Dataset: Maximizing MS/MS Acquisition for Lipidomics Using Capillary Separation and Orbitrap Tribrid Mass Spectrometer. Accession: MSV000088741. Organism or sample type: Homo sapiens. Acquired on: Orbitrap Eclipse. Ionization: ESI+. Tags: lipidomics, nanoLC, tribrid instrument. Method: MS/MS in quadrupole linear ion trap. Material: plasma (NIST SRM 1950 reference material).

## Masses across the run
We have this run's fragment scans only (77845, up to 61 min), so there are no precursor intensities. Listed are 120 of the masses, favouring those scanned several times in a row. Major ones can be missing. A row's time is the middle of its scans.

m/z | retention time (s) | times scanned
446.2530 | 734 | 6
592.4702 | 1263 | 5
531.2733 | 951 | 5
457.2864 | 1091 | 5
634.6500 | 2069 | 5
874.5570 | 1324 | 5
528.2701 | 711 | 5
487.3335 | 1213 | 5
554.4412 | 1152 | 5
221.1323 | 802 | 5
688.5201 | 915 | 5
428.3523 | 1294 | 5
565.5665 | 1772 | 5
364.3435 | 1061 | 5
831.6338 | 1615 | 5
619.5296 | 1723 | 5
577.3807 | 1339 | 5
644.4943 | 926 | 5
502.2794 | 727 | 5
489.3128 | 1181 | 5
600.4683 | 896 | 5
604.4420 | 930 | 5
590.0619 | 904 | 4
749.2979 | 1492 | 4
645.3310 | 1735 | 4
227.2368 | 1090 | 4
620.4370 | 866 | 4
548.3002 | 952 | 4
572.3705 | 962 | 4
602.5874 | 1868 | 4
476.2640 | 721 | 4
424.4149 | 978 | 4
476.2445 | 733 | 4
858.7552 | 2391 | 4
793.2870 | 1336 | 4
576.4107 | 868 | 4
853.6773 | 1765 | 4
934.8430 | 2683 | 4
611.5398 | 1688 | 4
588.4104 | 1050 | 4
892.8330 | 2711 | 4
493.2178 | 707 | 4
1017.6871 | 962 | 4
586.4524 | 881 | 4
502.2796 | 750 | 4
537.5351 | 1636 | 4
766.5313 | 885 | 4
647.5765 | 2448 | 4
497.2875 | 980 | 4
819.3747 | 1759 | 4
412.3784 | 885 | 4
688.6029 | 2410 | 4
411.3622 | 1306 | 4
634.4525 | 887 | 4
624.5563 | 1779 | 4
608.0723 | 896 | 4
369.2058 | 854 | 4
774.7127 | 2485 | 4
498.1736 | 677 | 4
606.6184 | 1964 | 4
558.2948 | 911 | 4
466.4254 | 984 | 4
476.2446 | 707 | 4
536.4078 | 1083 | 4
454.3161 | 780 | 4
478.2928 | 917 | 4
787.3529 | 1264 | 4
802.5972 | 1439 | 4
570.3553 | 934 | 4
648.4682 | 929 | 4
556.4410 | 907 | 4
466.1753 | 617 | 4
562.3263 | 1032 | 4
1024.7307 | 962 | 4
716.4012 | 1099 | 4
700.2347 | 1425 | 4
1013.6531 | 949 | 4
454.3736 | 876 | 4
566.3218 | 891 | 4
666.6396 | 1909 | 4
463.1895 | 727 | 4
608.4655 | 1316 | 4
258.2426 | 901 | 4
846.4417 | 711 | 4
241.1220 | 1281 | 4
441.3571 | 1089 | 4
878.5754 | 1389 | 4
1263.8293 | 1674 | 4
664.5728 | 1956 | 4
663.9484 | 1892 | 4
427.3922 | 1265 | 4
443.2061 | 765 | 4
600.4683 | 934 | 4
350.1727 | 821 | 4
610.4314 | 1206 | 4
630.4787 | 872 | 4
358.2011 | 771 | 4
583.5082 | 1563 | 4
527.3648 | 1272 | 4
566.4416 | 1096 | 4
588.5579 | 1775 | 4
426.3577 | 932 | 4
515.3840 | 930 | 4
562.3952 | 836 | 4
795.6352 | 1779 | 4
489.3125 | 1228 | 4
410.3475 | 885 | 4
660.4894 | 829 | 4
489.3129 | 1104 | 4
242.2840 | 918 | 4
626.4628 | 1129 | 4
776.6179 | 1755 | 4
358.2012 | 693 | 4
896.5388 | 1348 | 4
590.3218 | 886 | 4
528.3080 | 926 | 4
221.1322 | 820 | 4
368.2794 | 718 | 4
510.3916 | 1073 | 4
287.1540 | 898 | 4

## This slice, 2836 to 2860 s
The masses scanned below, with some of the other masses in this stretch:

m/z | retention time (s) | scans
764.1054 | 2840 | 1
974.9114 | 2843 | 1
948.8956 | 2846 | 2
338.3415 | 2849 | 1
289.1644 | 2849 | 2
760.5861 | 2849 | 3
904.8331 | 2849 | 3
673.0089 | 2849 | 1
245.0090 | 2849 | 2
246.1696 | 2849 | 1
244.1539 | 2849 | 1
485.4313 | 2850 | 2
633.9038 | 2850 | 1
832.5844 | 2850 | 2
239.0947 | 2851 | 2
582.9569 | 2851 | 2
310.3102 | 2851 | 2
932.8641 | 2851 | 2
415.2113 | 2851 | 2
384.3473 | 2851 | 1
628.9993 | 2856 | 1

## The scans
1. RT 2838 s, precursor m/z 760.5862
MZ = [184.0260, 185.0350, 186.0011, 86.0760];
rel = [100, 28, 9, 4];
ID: Best ion formula, uncertain: C42H83NO8P+. This scan alone may not settle the call. Much of the strong signal is not assigned to this ion.

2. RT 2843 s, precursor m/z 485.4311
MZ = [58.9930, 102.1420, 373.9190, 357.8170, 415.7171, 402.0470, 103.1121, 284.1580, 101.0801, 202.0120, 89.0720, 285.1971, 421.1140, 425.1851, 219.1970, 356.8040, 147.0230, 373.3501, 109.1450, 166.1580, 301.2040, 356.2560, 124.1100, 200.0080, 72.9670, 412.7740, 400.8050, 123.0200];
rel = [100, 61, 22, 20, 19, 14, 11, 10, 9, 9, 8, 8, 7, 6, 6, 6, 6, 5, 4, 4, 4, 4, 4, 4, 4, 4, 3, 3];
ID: Best ion formula, uncertain: C28H57N2O4+. This ion alone may not settle the call. Much of the strong signal is not assigned to this ion.

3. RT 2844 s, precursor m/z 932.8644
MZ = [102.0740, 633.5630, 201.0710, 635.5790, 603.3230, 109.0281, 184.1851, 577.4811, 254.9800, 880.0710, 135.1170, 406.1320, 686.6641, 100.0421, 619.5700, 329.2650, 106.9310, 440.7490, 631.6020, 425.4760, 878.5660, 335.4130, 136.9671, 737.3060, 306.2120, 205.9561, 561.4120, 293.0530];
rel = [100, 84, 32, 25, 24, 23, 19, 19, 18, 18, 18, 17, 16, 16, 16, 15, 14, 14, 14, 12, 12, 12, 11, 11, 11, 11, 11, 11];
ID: Best ion formula, uncertain: C59H114NO6+. Much of the strong signal is not assigned to this ion.

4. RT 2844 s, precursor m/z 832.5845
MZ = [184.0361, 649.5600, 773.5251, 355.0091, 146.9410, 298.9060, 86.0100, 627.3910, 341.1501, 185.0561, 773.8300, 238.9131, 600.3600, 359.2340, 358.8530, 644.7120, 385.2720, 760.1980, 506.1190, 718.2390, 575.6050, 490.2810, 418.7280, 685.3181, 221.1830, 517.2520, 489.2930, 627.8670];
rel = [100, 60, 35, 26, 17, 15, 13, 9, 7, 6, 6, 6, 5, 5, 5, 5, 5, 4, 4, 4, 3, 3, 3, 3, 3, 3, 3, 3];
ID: A weak lead: PC 40:7, C48H82NO8P, [M+H]+.

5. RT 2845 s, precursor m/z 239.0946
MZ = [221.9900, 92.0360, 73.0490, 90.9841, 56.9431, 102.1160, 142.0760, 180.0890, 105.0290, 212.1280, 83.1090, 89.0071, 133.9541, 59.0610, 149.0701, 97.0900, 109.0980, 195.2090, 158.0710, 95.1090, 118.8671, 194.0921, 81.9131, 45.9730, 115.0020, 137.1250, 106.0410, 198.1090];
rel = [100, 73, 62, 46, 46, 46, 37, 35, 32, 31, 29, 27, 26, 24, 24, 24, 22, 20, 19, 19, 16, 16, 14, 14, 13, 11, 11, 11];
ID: Unassigned.

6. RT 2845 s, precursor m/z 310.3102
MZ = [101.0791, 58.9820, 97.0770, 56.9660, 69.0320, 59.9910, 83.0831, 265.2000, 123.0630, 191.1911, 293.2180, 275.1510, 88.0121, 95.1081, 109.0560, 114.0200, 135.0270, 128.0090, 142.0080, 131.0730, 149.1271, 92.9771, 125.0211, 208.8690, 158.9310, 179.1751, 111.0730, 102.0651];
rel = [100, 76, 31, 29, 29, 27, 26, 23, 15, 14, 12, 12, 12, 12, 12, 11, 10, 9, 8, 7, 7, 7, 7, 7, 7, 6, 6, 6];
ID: Best ion formula, uncertain: C20H40NO+. This scan alone may not settle the call. Much of the strong signal is not assigned to this ion.

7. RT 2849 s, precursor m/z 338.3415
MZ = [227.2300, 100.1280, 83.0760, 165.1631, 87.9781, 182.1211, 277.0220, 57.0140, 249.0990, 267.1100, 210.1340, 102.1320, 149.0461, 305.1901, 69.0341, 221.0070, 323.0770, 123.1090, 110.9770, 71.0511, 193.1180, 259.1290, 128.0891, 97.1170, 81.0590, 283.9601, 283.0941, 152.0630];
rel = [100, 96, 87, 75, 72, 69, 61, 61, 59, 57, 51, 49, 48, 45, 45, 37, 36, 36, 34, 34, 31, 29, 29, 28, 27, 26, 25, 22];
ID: Unknown.

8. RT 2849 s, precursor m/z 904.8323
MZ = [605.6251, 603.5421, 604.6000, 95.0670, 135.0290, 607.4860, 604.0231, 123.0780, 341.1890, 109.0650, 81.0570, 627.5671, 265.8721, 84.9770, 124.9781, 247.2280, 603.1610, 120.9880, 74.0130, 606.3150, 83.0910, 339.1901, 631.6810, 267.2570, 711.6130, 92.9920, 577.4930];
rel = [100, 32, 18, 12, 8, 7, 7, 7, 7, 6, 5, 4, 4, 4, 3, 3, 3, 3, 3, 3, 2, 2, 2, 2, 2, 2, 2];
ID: Best ion formula, uncertain: C57H110NO6+.

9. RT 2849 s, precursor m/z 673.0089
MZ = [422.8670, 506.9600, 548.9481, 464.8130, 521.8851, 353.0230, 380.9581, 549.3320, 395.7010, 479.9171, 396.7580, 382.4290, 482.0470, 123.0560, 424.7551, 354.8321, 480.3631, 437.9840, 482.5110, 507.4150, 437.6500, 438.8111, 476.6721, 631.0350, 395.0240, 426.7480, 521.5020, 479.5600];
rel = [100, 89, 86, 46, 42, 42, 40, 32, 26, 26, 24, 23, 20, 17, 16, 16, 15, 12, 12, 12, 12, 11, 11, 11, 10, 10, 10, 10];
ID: Likely inorganic or metal-containing ion. (p = 0.65)

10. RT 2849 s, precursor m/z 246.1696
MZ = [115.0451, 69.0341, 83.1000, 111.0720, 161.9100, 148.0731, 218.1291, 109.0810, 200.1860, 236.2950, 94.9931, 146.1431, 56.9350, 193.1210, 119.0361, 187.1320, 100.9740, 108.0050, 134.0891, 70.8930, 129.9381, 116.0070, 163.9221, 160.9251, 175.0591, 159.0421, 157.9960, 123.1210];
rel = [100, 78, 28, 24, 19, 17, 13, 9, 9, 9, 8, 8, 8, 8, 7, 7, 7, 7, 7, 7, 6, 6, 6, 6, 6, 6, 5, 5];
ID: Best ion formula, uncertain: C12H24NO4+. Much of the strong signal is not assigned to this ion.

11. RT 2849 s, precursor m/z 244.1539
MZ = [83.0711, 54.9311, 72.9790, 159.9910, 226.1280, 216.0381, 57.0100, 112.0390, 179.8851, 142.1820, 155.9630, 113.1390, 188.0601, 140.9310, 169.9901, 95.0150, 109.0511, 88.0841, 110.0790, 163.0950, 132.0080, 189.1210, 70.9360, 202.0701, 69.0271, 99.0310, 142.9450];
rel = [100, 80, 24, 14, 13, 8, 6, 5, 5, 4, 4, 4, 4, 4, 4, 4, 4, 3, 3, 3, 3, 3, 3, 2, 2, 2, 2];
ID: Best ion formula, uncertain: C12H22NO4+. This scan alone may not settle the call. Much of the strong signal is not assigned to this ion.

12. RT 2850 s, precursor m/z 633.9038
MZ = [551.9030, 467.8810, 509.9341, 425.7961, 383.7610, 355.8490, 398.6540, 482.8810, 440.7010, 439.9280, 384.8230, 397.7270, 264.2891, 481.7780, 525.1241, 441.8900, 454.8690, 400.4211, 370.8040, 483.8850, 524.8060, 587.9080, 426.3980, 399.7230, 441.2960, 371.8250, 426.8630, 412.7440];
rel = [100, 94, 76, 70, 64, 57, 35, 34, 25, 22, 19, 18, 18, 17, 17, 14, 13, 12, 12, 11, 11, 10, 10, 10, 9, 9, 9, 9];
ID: Likely inorganic or metal-containing ion. (p = 0.65)

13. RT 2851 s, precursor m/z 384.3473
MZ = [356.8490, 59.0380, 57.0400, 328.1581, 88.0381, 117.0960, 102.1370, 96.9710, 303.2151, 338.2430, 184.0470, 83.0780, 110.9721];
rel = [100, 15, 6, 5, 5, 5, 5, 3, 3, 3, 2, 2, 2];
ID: Best ion formula, uncertain: C23H46NO3+. Much of the strong signal is not assigned to this ion.

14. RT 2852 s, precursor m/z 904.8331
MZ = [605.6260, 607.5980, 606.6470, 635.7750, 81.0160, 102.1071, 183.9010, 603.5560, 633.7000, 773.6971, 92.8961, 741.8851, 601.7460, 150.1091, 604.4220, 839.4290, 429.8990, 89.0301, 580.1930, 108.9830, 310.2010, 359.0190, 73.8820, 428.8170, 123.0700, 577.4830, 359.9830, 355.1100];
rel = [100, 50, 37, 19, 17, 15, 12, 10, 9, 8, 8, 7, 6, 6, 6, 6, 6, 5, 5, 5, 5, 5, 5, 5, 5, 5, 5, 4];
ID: Best ion formula, uncertain: C57H110NO6+.

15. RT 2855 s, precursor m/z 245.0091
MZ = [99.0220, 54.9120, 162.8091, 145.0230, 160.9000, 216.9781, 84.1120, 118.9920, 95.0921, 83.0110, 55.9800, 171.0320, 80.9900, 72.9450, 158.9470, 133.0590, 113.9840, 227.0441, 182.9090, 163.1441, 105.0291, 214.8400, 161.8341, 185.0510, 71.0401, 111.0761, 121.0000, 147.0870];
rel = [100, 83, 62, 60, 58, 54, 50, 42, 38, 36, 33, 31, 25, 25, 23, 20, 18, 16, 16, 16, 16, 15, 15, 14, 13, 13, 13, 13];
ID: Precursor loses C2H4 to 216.9781.

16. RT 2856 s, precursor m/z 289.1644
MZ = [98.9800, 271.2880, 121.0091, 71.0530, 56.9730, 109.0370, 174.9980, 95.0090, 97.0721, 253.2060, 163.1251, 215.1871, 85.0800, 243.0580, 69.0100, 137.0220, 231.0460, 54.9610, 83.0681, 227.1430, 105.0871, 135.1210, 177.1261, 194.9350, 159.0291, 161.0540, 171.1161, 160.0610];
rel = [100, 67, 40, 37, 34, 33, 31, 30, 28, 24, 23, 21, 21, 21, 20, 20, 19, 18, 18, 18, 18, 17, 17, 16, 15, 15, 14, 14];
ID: Unknown.

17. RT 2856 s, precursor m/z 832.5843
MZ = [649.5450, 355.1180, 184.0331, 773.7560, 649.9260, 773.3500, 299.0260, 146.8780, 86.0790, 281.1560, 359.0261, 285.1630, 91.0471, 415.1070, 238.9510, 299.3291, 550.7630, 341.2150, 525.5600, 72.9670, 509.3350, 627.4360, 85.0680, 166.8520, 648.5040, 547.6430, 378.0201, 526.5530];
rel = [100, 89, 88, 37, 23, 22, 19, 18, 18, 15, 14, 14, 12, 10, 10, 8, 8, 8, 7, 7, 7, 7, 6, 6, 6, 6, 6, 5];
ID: Best ion formula, uncertain: C48H83NO8P+. This scan alone may not settle the call.

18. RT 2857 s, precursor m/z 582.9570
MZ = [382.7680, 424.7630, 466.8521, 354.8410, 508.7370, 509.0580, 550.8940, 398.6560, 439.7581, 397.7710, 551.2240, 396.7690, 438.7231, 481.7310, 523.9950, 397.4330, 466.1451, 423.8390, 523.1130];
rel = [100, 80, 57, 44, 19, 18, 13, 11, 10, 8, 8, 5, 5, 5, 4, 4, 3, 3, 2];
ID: Likely inorganic or metal-containing ion. (p = 0.65)

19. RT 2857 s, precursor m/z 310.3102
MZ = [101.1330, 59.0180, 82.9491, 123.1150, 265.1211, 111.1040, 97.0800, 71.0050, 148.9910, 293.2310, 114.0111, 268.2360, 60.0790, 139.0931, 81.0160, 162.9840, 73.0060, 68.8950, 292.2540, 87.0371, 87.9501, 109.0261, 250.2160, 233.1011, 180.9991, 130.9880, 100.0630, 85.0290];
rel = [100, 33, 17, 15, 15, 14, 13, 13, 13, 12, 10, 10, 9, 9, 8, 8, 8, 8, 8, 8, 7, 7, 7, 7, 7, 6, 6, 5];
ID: Best ion formula, uncertain: C20H40NO+.

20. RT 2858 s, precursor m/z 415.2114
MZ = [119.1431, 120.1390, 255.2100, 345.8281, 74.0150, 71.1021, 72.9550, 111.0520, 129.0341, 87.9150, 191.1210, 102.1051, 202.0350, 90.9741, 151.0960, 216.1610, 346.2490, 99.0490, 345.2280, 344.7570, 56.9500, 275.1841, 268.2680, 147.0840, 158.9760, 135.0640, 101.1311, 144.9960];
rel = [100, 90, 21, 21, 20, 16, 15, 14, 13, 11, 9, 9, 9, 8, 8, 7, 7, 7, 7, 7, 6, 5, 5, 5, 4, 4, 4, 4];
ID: Best ion formula, uncertain: C24H31O6+. This scan alone may not settle the call. Much of the strong signal is not assigned to this ion.

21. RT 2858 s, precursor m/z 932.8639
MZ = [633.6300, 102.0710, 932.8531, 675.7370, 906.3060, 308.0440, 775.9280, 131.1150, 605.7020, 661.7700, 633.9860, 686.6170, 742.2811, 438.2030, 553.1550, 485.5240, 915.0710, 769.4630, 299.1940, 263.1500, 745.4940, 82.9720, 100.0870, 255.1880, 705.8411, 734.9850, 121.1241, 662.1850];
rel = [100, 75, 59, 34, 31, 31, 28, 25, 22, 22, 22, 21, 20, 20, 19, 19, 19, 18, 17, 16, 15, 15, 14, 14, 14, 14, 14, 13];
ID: Best ion formula, uncertain: C59H114NO6+. Much of the strong signal is not assigned to this ion.

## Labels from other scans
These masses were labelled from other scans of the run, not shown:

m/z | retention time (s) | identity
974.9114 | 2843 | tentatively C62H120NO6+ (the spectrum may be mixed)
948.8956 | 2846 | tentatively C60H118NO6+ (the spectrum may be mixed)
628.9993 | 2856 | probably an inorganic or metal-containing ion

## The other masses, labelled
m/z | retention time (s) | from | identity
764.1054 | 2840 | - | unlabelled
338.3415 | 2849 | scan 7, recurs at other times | unlabelled (perhaps background, or a peak's tail)
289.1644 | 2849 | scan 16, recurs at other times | unlabelled (perhaps background, or a peak's tail)
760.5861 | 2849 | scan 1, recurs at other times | tentatively C42H83NO8P+ (the spectrum may be mixed) (perhaps background, or a peak's tail)
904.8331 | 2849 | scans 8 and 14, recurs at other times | tentatively C57H110NO6+ (perhaps background, or a peak's tail)
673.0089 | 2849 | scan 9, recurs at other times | probably an inorganic or metal-containing ion (perhaps background, or a peak's tail)
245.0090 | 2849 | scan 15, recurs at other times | unlabelled (perhaps background, or a peak's tail)
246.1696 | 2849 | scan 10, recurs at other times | tentatively C12H24NO4+ (the spectrum may be mixed) (perhaps background, or a peak's tail)
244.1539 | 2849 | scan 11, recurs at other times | tentatively C12H22NO4+ (the spectrum may be mixed) (perhaps background, or a peak's tail)
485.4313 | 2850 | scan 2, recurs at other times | tentatively C28H57N2O4+ (the spectrum may be mixed) (perhaps background, or a peak's tail)
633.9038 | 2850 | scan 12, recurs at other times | probably an inorganic or metal-containing ion (perhaps background, or a peak's tail)
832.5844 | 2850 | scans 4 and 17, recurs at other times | tentatively PC 40:7, C48H82NO8P [M+H]+ (perhaps background, or a peak's tail)
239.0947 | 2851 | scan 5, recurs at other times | unlabelled (perhaps background, or a peak's tail)
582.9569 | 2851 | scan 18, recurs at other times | probably an inorganic or metal-containing ion (perhaps background, or a peak's tail)
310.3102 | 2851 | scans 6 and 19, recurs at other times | tentatively C20H40NO+ (the spectrum may be mixed) (perhaps background, or a peak's tail)
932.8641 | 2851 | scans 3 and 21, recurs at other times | tentatively C59H114NO6+ (the spectrum may be mixed) (perhaps background, or a peak's tail)
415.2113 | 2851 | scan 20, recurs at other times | tentatively C24H31O6+ (the spectrum may be mixed) (perhaps background, or a peak's tail)
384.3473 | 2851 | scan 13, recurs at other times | tentatively C23H46NO3+ (the spectrum may be mixed) (perhaps background, or a peak's tail)